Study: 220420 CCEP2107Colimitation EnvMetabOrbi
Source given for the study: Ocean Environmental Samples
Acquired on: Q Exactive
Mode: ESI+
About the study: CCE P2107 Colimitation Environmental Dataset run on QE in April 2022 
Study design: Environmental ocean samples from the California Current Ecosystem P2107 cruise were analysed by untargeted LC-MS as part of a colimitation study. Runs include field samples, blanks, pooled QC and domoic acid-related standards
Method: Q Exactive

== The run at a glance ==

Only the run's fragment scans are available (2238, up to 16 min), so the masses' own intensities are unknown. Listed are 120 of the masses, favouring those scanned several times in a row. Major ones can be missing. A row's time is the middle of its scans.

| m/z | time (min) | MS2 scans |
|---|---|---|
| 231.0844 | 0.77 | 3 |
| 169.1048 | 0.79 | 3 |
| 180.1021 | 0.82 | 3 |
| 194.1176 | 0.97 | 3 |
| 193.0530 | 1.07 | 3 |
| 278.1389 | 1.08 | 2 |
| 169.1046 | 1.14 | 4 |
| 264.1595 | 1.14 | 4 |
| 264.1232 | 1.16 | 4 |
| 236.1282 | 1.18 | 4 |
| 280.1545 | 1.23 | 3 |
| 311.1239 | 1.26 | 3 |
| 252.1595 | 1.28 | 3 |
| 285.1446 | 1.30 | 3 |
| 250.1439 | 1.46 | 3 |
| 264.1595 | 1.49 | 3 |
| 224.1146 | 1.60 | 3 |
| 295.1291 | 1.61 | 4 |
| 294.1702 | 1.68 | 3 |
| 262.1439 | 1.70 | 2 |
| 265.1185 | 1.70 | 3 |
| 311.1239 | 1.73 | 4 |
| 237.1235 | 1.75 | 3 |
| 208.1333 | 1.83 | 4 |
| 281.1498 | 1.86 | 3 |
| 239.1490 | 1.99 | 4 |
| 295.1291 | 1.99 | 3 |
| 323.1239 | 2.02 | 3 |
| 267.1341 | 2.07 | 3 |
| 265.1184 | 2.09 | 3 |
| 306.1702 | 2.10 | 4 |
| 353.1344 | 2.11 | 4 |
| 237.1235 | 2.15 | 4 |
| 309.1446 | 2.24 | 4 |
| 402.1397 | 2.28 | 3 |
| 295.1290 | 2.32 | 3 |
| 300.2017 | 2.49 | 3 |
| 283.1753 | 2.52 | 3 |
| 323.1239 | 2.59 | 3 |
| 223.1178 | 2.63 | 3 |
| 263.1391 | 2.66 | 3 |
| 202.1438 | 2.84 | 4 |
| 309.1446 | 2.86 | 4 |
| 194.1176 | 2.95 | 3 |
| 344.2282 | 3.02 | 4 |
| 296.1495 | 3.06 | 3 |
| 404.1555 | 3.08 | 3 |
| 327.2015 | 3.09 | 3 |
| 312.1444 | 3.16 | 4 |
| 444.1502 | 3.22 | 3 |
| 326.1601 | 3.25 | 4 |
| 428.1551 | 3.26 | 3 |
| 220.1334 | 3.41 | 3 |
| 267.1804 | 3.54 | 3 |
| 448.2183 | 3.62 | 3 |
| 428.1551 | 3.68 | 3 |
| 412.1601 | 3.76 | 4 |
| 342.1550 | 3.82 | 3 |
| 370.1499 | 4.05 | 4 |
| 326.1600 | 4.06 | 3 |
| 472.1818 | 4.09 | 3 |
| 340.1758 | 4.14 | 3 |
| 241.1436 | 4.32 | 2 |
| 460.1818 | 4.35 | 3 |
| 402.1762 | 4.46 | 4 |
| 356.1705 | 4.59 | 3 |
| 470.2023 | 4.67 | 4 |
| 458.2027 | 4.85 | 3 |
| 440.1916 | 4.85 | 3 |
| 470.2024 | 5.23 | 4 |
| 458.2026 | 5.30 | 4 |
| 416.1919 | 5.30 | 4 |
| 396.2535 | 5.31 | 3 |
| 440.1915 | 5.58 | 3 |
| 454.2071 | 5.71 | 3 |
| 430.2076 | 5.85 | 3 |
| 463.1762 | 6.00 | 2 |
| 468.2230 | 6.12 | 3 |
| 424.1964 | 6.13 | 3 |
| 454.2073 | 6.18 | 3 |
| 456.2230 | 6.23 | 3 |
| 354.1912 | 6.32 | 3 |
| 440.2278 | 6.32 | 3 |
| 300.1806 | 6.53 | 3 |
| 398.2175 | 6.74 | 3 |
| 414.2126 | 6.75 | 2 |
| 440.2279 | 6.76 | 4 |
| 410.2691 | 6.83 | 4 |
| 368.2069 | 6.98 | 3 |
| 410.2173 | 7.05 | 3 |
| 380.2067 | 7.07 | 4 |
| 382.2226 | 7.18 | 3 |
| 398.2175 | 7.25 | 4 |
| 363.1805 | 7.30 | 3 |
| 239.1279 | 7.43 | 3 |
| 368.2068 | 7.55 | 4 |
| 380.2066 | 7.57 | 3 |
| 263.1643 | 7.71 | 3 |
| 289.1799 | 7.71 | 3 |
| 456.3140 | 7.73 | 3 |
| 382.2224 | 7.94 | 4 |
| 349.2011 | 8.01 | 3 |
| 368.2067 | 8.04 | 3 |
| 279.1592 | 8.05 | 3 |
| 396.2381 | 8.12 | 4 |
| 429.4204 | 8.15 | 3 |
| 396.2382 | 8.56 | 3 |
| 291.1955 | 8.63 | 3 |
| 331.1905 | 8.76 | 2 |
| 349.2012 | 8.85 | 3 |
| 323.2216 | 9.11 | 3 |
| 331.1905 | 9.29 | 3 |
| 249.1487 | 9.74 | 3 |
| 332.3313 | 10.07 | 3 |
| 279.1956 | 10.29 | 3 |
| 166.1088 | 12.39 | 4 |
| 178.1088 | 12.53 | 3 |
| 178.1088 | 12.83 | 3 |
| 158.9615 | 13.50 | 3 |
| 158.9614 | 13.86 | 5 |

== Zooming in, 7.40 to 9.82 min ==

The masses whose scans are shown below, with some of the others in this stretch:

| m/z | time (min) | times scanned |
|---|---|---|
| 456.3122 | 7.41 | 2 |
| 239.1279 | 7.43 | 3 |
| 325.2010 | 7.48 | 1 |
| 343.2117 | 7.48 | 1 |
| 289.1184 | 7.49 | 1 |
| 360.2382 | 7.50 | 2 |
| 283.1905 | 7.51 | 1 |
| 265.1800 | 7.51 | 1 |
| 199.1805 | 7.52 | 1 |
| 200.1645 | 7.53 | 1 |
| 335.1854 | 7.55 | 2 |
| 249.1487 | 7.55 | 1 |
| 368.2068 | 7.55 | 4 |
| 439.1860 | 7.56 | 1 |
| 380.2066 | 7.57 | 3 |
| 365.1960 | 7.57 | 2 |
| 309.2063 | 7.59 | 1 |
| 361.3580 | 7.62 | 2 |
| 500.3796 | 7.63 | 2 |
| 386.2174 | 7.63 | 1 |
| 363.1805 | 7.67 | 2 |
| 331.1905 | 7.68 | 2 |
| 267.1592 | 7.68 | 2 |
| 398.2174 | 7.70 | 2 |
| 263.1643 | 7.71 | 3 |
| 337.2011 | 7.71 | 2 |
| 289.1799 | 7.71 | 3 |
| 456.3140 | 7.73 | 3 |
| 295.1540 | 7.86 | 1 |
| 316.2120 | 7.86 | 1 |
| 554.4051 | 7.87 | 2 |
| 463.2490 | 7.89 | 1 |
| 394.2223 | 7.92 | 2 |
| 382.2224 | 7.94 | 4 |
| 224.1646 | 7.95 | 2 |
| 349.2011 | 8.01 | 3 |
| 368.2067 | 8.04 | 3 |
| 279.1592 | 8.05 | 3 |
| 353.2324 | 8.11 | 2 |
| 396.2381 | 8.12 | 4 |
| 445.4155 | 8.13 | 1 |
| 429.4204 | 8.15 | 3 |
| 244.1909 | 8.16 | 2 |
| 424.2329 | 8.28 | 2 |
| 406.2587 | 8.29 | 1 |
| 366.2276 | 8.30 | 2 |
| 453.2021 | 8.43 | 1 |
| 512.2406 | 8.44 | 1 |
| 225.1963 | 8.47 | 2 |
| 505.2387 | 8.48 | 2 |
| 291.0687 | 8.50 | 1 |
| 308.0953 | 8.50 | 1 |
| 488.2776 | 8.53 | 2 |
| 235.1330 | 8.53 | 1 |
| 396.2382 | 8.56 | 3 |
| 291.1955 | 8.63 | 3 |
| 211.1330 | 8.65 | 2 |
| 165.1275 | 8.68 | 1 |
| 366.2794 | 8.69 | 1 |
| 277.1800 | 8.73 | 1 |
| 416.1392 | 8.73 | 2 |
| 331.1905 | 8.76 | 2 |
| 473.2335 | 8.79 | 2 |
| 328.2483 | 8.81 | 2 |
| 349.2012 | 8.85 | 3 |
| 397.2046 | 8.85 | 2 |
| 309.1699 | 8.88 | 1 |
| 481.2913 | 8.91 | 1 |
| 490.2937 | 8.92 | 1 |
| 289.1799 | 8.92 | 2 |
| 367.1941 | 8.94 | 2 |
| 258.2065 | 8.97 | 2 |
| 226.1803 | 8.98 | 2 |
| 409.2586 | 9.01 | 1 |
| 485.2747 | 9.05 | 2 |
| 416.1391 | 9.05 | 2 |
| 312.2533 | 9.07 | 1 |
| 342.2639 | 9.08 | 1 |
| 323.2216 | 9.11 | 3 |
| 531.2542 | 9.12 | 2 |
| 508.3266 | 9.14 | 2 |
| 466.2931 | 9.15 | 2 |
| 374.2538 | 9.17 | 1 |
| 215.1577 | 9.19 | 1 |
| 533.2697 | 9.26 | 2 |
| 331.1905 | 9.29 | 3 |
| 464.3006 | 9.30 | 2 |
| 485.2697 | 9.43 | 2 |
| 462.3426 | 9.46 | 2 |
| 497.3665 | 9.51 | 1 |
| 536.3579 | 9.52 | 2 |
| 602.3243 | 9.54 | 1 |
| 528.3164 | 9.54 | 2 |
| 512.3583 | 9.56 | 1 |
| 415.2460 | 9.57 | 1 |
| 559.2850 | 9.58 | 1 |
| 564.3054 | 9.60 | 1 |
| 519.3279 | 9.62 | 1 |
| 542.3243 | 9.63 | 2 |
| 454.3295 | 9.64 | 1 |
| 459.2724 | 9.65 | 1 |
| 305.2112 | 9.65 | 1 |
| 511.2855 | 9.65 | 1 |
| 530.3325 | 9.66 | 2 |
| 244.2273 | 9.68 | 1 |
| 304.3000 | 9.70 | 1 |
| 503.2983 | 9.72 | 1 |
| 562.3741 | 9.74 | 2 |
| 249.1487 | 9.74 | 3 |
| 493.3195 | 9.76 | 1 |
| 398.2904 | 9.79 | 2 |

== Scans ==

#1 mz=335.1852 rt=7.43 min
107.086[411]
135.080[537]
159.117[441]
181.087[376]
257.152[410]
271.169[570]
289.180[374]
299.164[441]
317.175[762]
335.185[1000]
The ion is C19H27O5+.
Peaks: 107.086 = C8H11+; 135.080 = C9H11O+; 159.117 = C12H15+; 181.087 = C10H13O3+; 271.169 = C18H23O2+ loss of CH2O2 + H2O; 289.180 = C18H25O3+ loss of CH2O2; 299.164 = C19H23O3+ loss of 2 H2O; 317.175 = C19H25O4+ loss of H2O; 335.185 = C19H27O5+ precursor

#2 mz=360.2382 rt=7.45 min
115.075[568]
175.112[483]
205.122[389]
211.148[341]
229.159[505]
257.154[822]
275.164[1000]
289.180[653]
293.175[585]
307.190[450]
Ion C18H34NO6+, likely [M+NH4]+ of C18H30O6; structure open.
Peaks: 115.075 = C6H11O2+; 175.112 = C12H15O+; 211.148 = C16H19+; 229.159 = C16H21O+; 257.154 = C17H21O2+; 275.164 = C17H23O3+; 289.180 = C18H25O3+; 293.175 = C17H25O4+; 307.190 = C18H27O4+ loss of 2 H2O + NH3

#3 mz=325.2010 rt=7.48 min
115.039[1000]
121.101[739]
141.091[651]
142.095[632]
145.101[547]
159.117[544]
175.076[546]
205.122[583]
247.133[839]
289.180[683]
Appears at about the same time as scan 2, and together they fit one molecule, C18H30O6, as [M+NH4]+ there and [M+H-H2O]+ here. The ion is then C18H29O5+.
Peaks: 115.039 = C5H7O3+; 121.101 = C9H13+; 141.091 = C8H13O2+; 159.117 = C12H15+; 175.076 = C11H11O2+; 205.122 = C13H17O2+; 247.133 = C15H19O3+; 289.180 = C18H25O3+ loss of 2 H2O

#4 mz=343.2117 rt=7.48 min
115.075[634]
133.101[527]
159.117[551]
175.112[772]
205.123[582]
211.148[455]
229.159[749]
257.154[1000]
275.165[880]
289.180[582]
Appears at about the same time as scan 2, and the two masses fit one molecule, C18H30O6, as [M+NH4]+ there and [M+H]+ here. So this ion is probably C18H31O6+.
Peaks: 115.075 = C6H11O2+; 133.101 = C10H13+; 159.117 = C12H15+; 175.112 = C12H15O+; 211.148 = C16H19+; 229.159 = C16H21O+; 257.154 = C17H21O2+; 275.165 = C17H23O3+; 289.180 = C18H25O3+ loss of 3 H2O
Structure candidates for C18H30O6 [M+H]+, most likely first: COC(=O)C=C(C)CC1OCC(CC=CC(C)C(C)O)C(O)C1O, p=10%; other, p=90%

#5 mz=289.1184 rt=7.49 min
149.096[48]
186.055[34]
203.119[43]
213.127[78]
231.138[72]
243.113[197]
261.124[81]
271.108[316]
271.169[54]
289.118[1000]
Ion C15H17N2O4+, likely [M+H]+ of C15H16N2O4; structure open.
Peaks: 149.096 = C10H13O+; 186.055 = C11H8NO2+; 243.113 = C14H15N2O2+ loss of CH2O2; 261.124 = C14H17N2O3+ loss of CO; 271.108 = C15H15N2O3+ loss of H2O; 289.118 = C15H17N2O4+ precursor

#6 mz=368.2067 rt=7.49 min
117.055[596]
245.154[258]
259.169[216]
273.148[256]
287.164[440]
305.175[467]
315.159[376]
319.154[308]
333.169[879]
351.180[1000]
Ion C19H30NO6+, likely [M+NH4]+ of C19H26O6; structure open.
Peaks: 117.055 = C5H9O3+; 245.154 = C16H21O2+; 259.169 = C17H23O2+; 273.148 = C17H21O3+; 287.164 = C18H23O3+; 305.175 = C18H25O4+ loss of CH5NO2; 315.159 = C19H23O4+ loss of 2 H2O + NH3; 319.154 = C18H23O5+; 333.169 = C19H25O5+ loss of H2O + NH3; 351.180 = C19H27O6+ loss of NH3

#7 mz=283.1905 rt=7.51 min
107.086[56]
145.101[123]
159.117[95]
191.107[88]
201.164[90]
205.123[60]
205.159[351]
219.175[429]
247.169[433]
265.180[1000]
Ion C16H27O4+, likely [M+H]+ of C16H26O4; structure open.
Peaks: 107.086 = C8H11+; 201.164 = C15H21+; 205.123 = C13H17O2+; 205.159 = C14H21O+ loss of C2H6O3; 219.175 = C15H23O+ loss of CH2O2 + H2O; 247.169 = C16H23O2+ loss of 2 H2O; 265.180 = C16H25O3+ loss of H2O

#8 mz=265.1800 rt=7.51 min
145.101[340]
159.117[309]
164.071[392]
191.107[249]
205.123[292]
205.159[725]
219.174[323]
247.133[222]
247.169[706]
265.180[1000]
Appears at about the same time as scan 7, and together they fit one molecule, C16H26O4, as [M+H]+ there and [M+H-H2O]+ here. So this ion is probably C16H25O3+.
Peaks: 159.117 = C12H15+; 191.107 = C12H15O2+ loss of C4H10O; 205.123 = C13H17O2+ loss of C3H8O; 205.159 = C14H21O+ loss of C2H4O2; 219.174 = C15H23O+ loss of CH2O2; 247.169 = C16H23O2+ loss of H2O; 265.180 = C16H25O3+ precursor

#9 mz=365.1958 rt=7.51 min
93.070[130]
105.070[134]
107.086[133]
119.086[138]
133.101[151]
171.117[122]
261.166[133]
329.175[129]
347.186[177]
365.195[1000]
Ion C20H29O6+, likely [M+H]+ of C20H28O6; structure open.
Peaks: 93.070 = C7H9+; 105.070 = C8H9+; 107.086 = C8H11+; 119.086 = C9H11+; 133.101 = C10H13+; 171.117 = C13H15+; 329.175 = C20H25O4+ loss of 2 H2O; 347.186 = C20H27O5+ loss of H2O; 365.195 = C20H29O6+ precursor

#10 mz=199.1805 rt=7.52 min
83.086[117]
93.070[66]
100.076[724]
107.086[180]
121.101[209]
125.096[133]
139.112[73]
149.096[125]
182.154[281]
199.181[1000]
Ion C11H23N2O+, likely [M+H]+ of C11H22N2O; structure open.
Peaks: 83.086 = C6H11+; 93.070 = C7H9+; 100.076 = C5H10NO+ loss of C6H13N; 107.086 = C8H11+; 121.101 = C9H13+; 125.096 = C8H13O+ loss of C3H10N2; 139.112 = C9H15O+ loss of C2H8N2; 182.154 = C11H20NO+ loss of NH3; 199.181 = C11H23N2O+ precursor

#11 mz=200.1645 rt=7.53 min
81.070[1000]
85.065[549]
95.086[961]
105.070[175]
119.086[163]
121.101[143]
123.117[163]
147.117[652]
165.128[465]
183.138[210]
The ion is C11H22NO2+.
Peaks: 81.070 = C6H9+; 85.065 = C5H9O+; 95.086 = C7H11+; 105.070 = C8H9+; 119.086 = C9H11+; 121.101 = C9H13+; 123.117 = C9H15+ loss of C2H7NO2; 147.117 = C11H15+ loss of 2 H2O + NH3; 165.128 = C11H17O+ loss of H2O + NH3; 183.138 = C11H19O2+ loss of NH3

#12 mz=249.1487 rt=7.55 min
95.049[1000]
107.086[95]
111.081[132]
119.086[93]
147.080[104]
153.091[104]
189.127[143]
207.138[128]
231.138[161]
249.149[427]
The ion is C15H21O3+.
Peaks: 95.049 = C6H7O+; 107.086 = C8H11+; 111.081 = C7H11O+; 119.086 = C9H11+; 147.080 = C10H11O+; 153.091 = C9H13O2+ loss of C6H8O; 189.127 = C13H17O+ loss of C2H4O2; 207.138 = C13H19O2+ loss of C2H2O; 231.138 = C15H19O2+ loss of H2O; 249.149 = C15H21O3+ precursor

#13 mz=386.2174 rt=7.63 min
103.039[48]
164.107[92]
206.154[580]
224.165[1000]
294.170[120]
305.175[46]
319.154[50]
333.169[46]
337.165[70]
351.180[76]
The ion is C19H32NO7+.
Peaks: 103.039 = C4H7O3+; 164.107 = C10H14NO+; 206.154 = C13H20NO+; 224.165 = C13H22NO2+; 294.170 = C16H24NO4+ loss of C3H8O3; 305.175 = C18H25O4+; 319.154 = C18H23O5+; 333.169 = C19H25O5+ loss of 2 H2O + NH3; 337.165 = C18H25O6+; 351.180 = C19H27O6+ loss of H2O + NH3

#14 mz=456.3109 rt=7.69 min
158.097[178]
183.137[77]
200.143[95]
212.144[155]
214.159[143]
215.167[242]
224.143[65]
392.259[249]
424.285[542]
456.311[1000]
The ion is C28H42NO4+.
Peaks: 158.097 = C11H12N+; 183.137 = C11H19O2+; 200.143 = C14H18N+; 212.144 = C15H18N+; 214.159 = C15H20N+; 215.167 = C15H21N+•; 224.143 = C16H18N+; 392.259 = C26H34NO2+; 424.285 = C27H38NO3+ loss of CH4O; 456.311 = C28H42NO4+ precursor

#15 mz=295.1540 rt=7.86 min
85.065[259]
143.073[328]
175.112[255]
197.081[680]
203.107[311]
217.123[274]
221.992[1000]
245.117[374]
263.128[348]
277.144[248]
Ion C16H23O5+, likely [M+H]+ of C16H22O5; structure open.
Peaks: 85.065 = C5H9O+; 175.112 = C12H15O+; 197.081 = C10H13O4+ loss of C6H10O; 203.107 = C13H15O2+ loss of C3H8O3; 217.123 = C14H17O2+ loss of C2H6O3; 245.117 = C15H17O3+; 263.128 = C15H19O4+ loss of CH4O; 277.144 = C16H21O4+ loss of H2O
Structure candidates for C16H22O5 [M+H]+, most likely first: COC1=C(OC)C(=O)C(CC=C(C)CCCO)=C(C)C1=O, p=25%; other, p=75%

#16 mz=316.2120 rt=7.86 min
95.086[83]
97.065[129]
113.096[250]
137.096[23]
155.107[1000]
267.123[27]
Ion C16H30NO5+, likely [M+NH4]+ of C16H26O5; structure open.
Peaks: 95.086 = C7H11+; 97.065 = C6H9O+; 113.096 = C7H13O+; 155.107 = C9H15O2+

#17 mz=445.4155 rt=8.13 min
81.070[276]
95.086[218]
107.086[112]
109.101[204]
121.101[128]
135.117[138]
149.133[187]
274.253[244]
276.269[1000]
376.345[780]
The ion is C29H53N2O+.
Peaks: 81.070 = C6H9+; 95.086 = C7H11+; 107.086 = C8H11+; 109.101 = C8H13+; 121.101 = C9H13+; 135.117 = C10H15+; 149.133 = C11H17+; 274.253 = C19H32N+; 276.269 = C19H34N+; 376.345 = C24H44N2O+•

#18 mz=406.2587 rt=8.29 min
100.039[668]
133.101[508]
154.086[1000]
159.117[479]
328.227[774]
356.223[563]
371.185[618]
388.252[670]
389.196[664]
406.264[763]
Fragments with one fitting formula: 159.117 C12H15+, 154.086 C8H12NO2+, 133.101 C10H13+, 100.039 C4H6NO2+.

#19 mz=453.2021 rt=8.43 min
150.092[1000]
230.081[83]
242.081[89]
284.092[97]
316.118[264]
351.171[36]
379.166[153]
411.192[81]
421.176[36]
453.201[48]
Ion C25H29N2O6+, likely [M+H]+ of C25H28N2O6; structure open.
Peaks: 150.092 = C9H12NO+; 230.081 = C13H12NO3+; 242.081 = C14H12NO3+; 284.092 = C16H14NO4+; 316.118 = C17H18NO5+; 379.166 = C22H23N2O4+ loss of C3H6O2; 411.192 = C23H27N2O5+ loss of C2H2O; 453.201 = C25H29N2O6+ precursor

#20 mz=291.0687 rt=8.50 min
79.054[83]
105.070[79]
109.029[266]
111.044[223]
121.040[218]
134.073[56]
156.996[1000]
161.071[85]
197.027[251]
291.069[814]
Tentatively 4-((4-(Allyloxy)phenyl)sulfonyl)phenol, C=CCOc1ccc(S(=O)(=O)c2ccc(O)cc2)cc1 or a related isomer (C15H14O4S, [M+H]+).
Peaks: 79.054 = C6H7+; 105.070 = C8H9+; 109.029 = C6H5O2+; 111.044 = C6H7O2+; 156.996 = C6H5O3S+; 197.027 = C9H9O3S+ loss of C6H6O; 291.069 = C15H15O4S+ precursor
Structure candidates for C15H14O4S [M+H]+, most likely first: 4-((4-(Allyloxy)phenyl)sulfonyl)phenol, C=CCOc1ccc(S(=O)(=O)c2ccc(O)cc2)cc1, p=18%; 4-(4-hydroxyphenyl)sulfonyl-2-prop-2-enylphenol, C=CCc1cc(S(=O)(=O)c2ccc(O)cc2)ccc1O, p=10%; other, p=72%

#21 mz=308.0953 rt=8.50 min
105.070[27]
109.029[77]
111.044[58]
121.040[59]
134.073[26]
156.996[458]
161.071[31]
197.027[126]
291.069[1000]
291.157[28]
Appears at about the same time as scan 20, and together they fit one molecule, C15H14O4S, as [M+H]+ there and [M+NH4]+ here. So this ion is probably C15H18NO4S+.
Peaks: 109.029 = C6H5O2+; 111.044 = C6H7O2+; 156.996 = C6H5O3S+; 197.027 = C9H9O3S+; 291.069 = C15H15O4S+ loss of NH3
Structure candidates for C15H14O4S [M+NH4]+, most likely first: 4-((4-(Allyloxy)phenyl)sulfonyl)phenol, C=CCOc1ccc(S(=O)(=O)c2ccc(O)cc2)cc1, p=10%; 4-(4-hydroxyphenyl)sulfonyl-2-prop-2-enylphenol, C=CCc1cc(S(=O)(=O)c2ccc(O)cc2)ccc1O, p=5%; other, p=85%

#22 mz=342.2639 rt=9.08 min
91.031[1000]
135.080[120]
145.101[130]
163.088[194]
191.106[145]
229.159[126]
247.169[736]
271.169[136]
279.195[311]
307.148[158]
Best ion formula, uncertain: C19H36NO4+. Some main peaks are unassigned, so the spectrum may be mixed.

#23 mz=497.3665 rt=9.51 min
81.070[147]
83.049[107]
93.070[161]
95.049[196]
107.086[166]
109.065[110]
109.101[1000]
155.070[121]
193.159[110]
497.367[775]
Ranked ion formulas (unconfirmed): C29H53O4S+, score 0.74. Under C29H53O4S+: assigned ions: 193.159 C13H21O+, 155.070 C8H11O3+, 109.101 C8H13+, 109.065 C7H9O+, 107.086 C8H11+, 95.049 C6H7O+, 93.070 C7H9+, 83.049 C5H7O+, 81.070 C6H9+.

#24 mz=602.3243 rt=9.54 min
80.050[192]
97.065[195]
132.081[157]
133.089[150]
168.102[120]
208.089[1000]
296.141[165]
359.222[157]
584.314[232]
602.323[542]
Ranked ion formulas (unconfirmed): C33H49NO7P+, score 0.89. The first would be C33H48NO7P as [M+H]+. Under C33H49NO7P+: peaks explained: 584.314 C33H47NO6P+, 359.222 C22H31O4+, 296.141 C15H23NO3P+, 168.102 C9H14NO2+, 132.081 C9H10N+, 97.065 C6H9O+, 80.050 C5H6N+. Losses from the precursor: H2O to 584.314.

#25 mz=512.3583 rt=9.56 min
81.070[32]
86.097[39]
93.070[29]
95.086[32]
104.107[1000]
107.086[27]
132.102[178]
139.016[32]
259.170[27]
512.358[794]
Likely LDGCC 18:3, CCC=CCC=CCC=CCCCCCCCC(=O)OCC(O)COC(OCC[N+](C)(C)C)C(=O)[O-] or a close isomer (C28H49NO7, [M+H]+).
Peaks: 104.107 = C5H14NO+; 132.102 = C6H14NO2+; 512.358 = C28H50NO7+ precursor

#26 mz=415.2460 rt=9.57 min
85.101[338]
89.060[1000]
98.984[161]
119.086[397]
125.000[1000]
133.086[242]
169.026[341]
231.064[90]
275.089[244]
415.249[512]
Ranked ion formulas (unconfirmed): C18H40O8P+, score 0.19. Fragments with one fitting formula: 133.086 C6H13O3+, 119.086 C9H11+, 89.060 C4H9O2+, 85.101 C6H13+. Commonly read as 133.086 (polyethylene glycol unit), 89.060 (polyethylene glycol unit), though other structures fit.

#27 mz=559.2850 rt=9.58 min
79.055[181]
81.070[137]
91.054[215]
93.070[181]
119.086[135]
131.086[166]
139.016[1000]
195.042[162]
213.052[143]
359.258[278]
Best ion formula, uncertain: C28H48O7PS+.
Peaks: 79.055 = C6H7+; 81.070 = C6H9+; 91.054 = C7H7+; 93.070 = C7H9+; 119.086 = C9H11+; 131.086 = C10H11+; 139.016 = C3H8O4P+; 195.042 = C6H12O5P+; 213.052 = C6H14O6P+; 359.258 = C23H35O3+

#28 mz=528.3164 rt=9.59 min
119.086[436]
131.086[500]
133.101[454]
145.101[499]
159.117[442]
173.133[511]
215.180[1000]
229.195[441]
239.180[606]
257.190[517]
Best ion formula, uncertain: C27H46NO9+.
Peaks: 119.086 = C9H11+; 131.086 = C10H11+; 133.101 = C10H13+; 159.117 = C12H15+; 173.133 = C13H17+; 215.180 = C16H23+; 229.195 = C17H25+; 239.180 = C18H23+; 257.190 = C18H25O+

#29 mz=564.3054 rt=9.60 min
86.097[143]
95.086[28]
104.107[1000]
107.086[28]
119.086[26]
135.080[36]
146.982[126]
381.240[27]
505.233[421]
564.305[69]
Likely the lipid LPC 20:5 (C28H48NO7P, [M+Na]+).
Peaks: 86.097 = C5H12N+; 104.107 = C5H14NO+; 146.982 = C2H5NaO4P+; 505.233 = C25H39NaO7P+ loss of C3H9N; 564.305 = C28H48NNaO7P+ precursor

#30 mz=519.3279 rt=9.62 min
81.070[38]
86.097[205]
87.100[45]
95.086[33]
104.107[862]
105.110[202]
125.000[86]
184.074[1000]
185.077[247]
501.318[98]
Best ion formula, uncertain: C26H49NO7P+. The selected precursor is its M+1 isotope peak.

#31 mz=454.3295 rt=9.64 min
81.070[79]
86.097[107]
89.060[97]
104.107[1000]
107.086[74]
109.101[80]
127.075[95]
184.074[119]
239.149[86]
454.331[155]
A weak lead: LPC O-14:0, C22H48NO6P, [M+H]+.
Peaks: 81.070 = C6H9+; 86.097 = C5H12N+; 104.107 = C5H14NO+; 107.086 = C8H11+; 109.101 = C8H13+; 127.075 = C7H11O2+; 184.074 = C5H15NO4P+; 454.331 = C22H49NO6P+ precursor

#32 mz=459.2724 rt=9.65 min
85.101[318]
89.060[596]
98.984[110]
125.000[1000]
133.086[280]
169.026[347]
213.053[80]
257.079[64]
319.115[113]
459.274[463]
Tentatively CCCCCCCCCCOCCOCCOCCOCCOCCOP(=O)(O)O or a related isomer (C20H43O9P, [M+H]+).
Peaks: 85.101 = C6H13+; 89.060 = C4H9O2+; 98.984 = H4O4P+; 125.000 = C2H6O4P+; 133.086 = C6H13O3+; 169.026 = C4H10O5P+; 213.053 = C6H14O6P+; 257.079 = C8H18O7P+; 319.115 = C10H24O9P+; 459.274 = C20H44O9P+ precursor

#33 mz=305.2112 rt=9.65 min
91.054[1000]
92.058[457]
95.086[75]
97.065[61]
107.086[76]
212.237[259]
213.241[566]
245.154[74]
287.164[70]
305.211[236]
The ion is C19H29O3+.

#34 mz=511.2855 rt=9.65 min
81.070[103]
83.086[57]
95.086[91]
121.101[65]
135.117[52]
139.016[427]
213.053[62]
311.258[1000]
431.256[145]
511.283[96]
Fragments with one fitting formula: 135.117 C10H15+, 121.101 C9H13+, 95.086 C7H11+, 83.086 C6H11+, 81.070 C6H9+.

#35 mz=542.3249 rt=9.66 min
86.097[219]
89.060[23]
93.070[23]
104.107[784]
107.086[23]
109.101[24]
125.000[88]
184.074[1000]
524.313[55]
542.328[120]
Comes out with scan 29, and together they fit one molecule, C28H48NO7P, as [M+Na]+ there and [M+H]+ here. [M+H]+ of LPC 20:5, C28H48NO7P (rule-based lipid annotation).
Peaks: 86.097 = C5H12N+; 104.107 = C5H14NO+; 125.000 = C2H6O4P+; 184.074 = C5H15NO4P+; 524.313 = C28H47NO6P+ loss of H2O; 542.328 = C28H49NO7P+ precursor

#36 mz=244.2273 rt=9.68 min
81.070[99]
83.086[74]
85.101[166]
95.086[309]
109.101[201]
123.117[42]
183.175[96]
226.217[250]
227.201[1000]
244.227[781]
Tentatively N-lauroylethanolamine, CCCCCCCCCCCC(=O)NCCO or a related isomer (C14H29NO2, [M+H]+). Class: Organonitrogen compounds.
Peaks: 81.070 = C6H9+; 83.086 = C6H11+; 85.101 = C6H13+; 95.086 = C7H11+; 109.101 = C8H13+; 123.117 = C9H15+; 183.175 = C12H23O+ loss of C2H7NO; 226.217 = C14H28NO+ loss of H2O; 227.201 = C14H27O2+ loss of NH3; 244.227 = C14H30NO2+ precursor

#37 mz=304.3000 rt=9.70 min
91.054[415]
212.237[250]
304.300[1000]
[M]+ of C21H38N: Benzododecinium, CCCCCCCCCCCC[N+](C)(C)Cc1ccccc1, or an isomer much like it.
Peaks: 91.054 = C7H7+; 212.237 = C14H30N+ loss of C7H8; 304.300 = C21H38N+ precursor

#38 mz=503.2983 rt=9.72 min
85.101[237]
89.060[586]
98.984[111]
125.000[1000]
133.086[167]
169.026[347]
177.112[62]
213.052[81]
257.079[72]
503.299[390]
Tentatively CCCCCCCCCCOCCOCCOCCOCCOCCOCCOP(=O)(O)O or a related isomer (C22H47O10P, [M+H]+).
Peaks: 85.101 = C6H13+; 89.060 = C4H9O2+; 98.984 = H4O4P+; 125.000 = C2H6O4P+; 133.086 = C6H13O3+; 169.026 = C4H10O5P+; 177.112 = C8H17O4+; 213.052 = C6H14O6P+; 257.079 = C8H18O7P+; 503.299 = C22H48O10P+ precursor

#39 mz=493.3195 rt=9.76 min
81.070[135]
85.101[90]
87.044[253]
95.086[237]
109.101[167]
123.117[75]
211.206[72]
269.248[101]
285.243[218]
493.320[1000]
Ranked ion formulas (unconfirmed): C25H49O7S+, score 0.83. The first would be C25H48O7S as [M+H]+. Under C25H49O7S+: peaks explained: 285.243 C17H33O3+, 269.248 C17H33O2+, 211.206 C14H27O+, 123.117 C9H15+, 109.101 C8H13+, 95.086 C7H11+, 87.044 C4H7O2+, 85.101 C6H13+, 81.070 C6H9+.

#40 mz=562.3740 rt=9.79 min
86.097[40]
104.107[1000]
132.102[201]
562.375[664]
Best ion formula, uncertain: C32H52NO7+.
Peaks: 104.107 = C5H14NO+; 132.102 = C6H14NO2+; 562.375 = C32H52NO7+ precursor

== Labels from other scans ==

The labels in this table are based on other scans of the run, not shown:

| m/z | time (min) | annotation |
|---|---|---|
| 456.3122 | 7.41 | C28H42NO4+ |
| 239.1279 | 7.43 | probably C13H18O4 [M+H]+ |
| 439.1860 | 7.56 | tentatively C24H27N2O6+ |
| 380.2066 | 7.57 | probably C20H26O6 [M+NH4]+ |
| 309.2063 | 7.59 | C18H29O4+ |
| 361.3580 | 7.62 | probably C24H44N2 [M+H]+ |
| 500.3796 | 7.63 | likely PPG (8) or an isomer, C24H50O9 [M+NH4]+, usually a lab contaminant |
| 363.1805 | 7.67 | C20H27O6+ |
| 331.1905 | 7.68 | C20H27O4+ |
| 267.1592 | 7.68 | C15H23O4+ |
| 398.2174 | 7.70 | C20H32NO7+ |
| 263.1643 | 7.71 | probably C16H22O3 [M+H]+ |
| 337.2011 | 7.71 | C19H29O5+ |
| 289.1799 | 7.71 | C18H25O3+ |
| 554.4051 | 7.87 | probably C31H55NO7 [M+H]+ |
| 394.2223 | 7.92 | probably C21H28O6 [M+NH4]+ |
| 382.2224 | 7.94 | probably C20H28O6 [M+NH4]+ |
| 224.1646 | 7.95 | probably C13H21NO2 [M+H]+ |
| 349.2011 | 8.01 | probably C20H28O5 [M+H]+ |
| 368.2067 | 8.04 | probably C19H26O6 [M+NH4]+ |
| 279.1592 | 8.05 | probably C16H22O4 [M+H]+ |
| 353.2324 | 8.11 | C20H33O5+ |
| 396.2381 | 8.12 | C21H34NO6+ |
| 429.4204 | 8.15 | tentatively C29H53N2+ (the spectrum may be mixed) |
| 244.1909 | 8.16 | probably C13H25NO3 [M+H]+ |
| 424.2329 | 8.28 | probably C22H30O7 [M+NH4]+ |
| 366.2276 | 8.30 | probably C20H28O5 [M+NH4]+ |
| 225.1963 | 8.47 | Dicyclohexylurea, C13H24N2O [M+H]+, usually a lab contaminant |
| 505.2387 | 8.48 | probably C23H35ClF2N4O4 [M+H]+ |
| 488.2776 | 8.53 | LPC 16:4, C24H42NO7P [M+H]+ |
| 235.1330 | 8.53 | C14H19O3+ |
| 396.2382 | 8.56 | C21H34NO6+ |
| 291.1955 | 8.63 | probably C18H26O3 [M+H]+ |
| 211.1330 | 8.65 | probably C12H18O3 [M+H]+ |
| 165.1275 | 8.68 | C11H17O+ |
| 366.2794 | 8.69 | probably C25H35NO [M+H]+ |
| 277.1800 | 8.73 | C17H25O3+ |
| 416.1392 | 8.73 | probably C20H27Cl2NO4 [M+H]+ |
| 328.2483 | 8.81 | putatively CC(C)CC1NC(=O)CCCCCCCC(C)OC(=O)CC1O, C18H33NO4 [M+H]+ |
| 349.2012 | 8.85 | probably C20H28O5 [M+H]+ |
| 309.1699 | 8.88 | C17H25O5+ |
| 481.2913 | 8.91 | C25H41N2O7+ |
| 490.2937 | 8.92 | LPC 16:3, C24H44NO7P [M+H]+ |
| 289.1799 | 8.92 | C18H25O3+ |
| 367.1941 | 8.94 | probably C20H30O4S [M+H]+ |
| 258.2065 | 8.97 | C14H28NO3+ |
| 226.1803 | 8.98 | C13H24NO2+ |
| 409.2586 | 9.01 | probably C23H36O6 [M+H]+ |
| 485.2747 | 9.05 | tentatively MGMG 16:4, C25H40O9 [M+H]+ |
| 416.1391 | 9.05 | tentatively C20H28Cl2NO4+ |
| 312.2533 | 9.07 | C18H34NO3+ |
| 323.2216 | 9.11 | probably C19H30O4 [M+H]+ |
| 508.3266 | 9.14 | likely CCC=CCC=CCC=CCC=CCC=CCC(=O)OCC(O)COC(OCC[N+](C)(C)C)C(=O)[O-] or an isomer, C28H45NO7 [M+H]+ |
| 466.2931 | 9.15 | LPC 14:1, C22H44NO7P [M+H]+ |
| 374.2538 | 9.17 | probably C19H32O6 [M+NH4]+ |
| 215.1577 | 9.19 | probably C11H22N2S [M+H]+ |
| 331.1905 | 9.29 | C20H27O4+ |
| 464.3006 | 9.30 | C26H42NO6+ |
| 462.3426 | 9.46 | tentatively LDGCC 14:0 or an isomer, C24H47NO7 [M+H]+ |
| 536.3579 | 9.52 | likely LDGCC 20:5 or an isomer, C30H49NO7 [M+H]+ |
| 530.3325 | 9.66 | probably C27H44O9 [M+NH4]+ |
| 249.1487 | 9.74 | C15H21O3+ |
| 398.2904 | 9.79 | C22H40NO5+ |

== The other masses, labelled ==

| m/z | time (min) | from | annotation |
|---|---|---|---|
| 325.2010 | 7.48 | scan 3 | C18H29O5+ |
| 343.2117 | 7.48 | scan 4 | probably C18H30O6 [M+H]+ |
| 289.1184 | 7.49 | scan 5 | probably C15H16N2O4 [M+H]+ |
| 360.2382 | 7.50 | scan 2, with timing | probably [M+NH4]+ of the molecule that gives 343.2117 (C18H30O6) |
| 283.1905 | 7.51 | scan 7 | probably C16H26O4 [M+H]+ |
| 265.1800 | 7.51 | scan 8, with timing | probably [M+H-H2O]+ of the molecule that gives 283.1905 (C16H26O4) |
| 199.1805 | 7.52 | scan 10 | probably C11H22N2O [M+H]+ |
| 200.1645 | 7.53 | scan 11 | C11H22NO2+ |
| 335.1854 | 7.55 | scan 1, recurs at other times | C19H27O5+ (perhaps background, or a peak's tail) |
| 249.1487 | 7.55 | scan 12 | C15H21O3+ |
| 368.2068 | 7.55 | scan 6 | probably C19H26O6 [M+NH4]+ |
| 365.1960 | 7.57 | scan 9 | probably C20H28O6 [M+H]+ |
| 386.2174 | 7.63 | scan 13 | C19H32NO7+ |
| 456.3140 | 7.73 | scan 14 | C28H42NO4+ |
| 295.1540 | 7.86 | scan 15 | probably C16H22O5 [M+H]+ |
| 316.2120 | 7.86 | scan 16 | probably C16H26O5 [M+NH4]+ |
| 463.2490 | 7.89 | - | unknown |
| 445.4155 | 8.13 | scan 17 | C29H53N2O+ |
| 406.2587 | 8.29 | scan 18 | unknown |
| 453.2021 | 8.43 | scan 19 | probably C25H28N2O6 [M+H]+ |
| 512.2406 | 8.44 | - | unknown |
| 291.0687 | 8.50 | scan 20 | tentatively 4-((4-(Allyloxy)phenyl)sulfonyl)phenol or an isomer, C15H14O4S [M+H]+, usually a lab contaminant |
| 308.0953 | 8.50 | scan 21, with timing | probably [M+NH4]+ of the molecule that gives 291.0687 (tentatively 4-((4-(Allyloxy)phenyl)sulfonyl)phenol or an isomer), usually a lab contaminant |
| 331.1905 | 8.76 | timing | probably [M+H-H2O]+ of the molecule that gives 349.2012 (C20H28O5) |
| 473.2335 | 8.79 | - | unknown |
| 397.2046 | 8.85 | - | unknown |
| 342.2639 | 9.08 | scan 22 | tentatively C19H36NO4+ (the spectrum may be mixed) |
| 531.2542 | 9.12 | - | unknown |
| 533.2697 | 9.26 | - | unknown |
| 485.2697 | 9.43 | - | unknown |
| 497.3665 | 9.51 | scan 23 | unknown |
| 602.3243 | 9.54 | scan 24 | unknown |
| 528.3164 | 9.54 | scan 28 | tentatively C27H46NO9+ |
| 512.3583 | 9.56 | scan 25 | likely LDGCC 18:3 or an isomer, C28H49NO7 [M+H]+ |
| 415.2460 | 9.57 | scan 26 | unknown |
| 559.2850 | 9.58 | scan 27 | tentatively C28H48O7PS+ |
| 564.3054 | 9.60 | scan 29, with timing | probably [M+Na]+ of the molecule that gives 542.3243 (LPC 20:5) |
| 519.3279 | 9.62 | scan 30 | perhaps an isotope peak of C26H49NO7P+ |
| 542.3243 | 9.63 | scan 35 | LPC 20:5, C28H48NO7P [M+H]+ |
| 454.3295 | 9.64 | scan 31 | tentatively LPC O-14:0, C22H48NO6P [M+H]+ |
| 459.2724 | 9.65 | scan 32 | tentatively CCCCCCCCCCOCCOCCOCCOCCOCCOP(=O)(O)O or an isomer, C20H43O9P [M+H]+, usually a lab contaminant |
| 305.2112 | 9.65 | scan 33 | probably C19H29O3+ |
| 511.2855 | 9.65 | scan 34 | unknown |
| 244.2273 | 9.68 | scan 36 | tentatively N-lauroylethanolamine or an isomer, C14H29NO2 [M+H]+ |
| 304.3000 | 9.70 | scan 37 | Benzododecinium or an isomer, C21H38N [M]+, usually a lab contaminant |
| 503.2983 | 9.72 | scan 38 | tentatively CCCCCCCCCCOCCOCCOCCOCCOCCOCCOP(=O)(O)O or an isomer, C22H47O10P [M+H]+, usually a lab contaminant |
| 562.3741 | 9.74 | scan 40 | tentatively C32H52NO7+ |
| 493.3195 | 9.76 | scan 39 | unknown |

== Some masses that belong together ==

- At 7.48 min, 2 masses probably come from one molecule, C18H30O6: 343.2117 [M+H]+ and 360.2382 [M+NH4]+.
- At 7.51 min, 2 masses probably come from one molecule, C16H26O4: 283.1905 [M+H]+ and 265.1800 [M+H-H2O]+.
- At 8.50 min, 2 masses probably come from one molecule, tentatively 4-((4-(Allyloxy)phenyl)sulfonyl)phenol or an isomer (C15H14O4S), usually a lab contaminant: 291.0687 [M+H]+ and 308.0953 [M+NH4]+.
- At 8.85 min, 2 masses probably come from one molecule, C20H28O5: 349.2012 [M+H]+ and 331.1905 [M+H-H2O]+.
- At 9.63 min, 2 masses probably come from one molecule, LPC 20:5 (C28H48NO7P): 542.3243 [M+H]+ and 564.3054 [M+Na]+.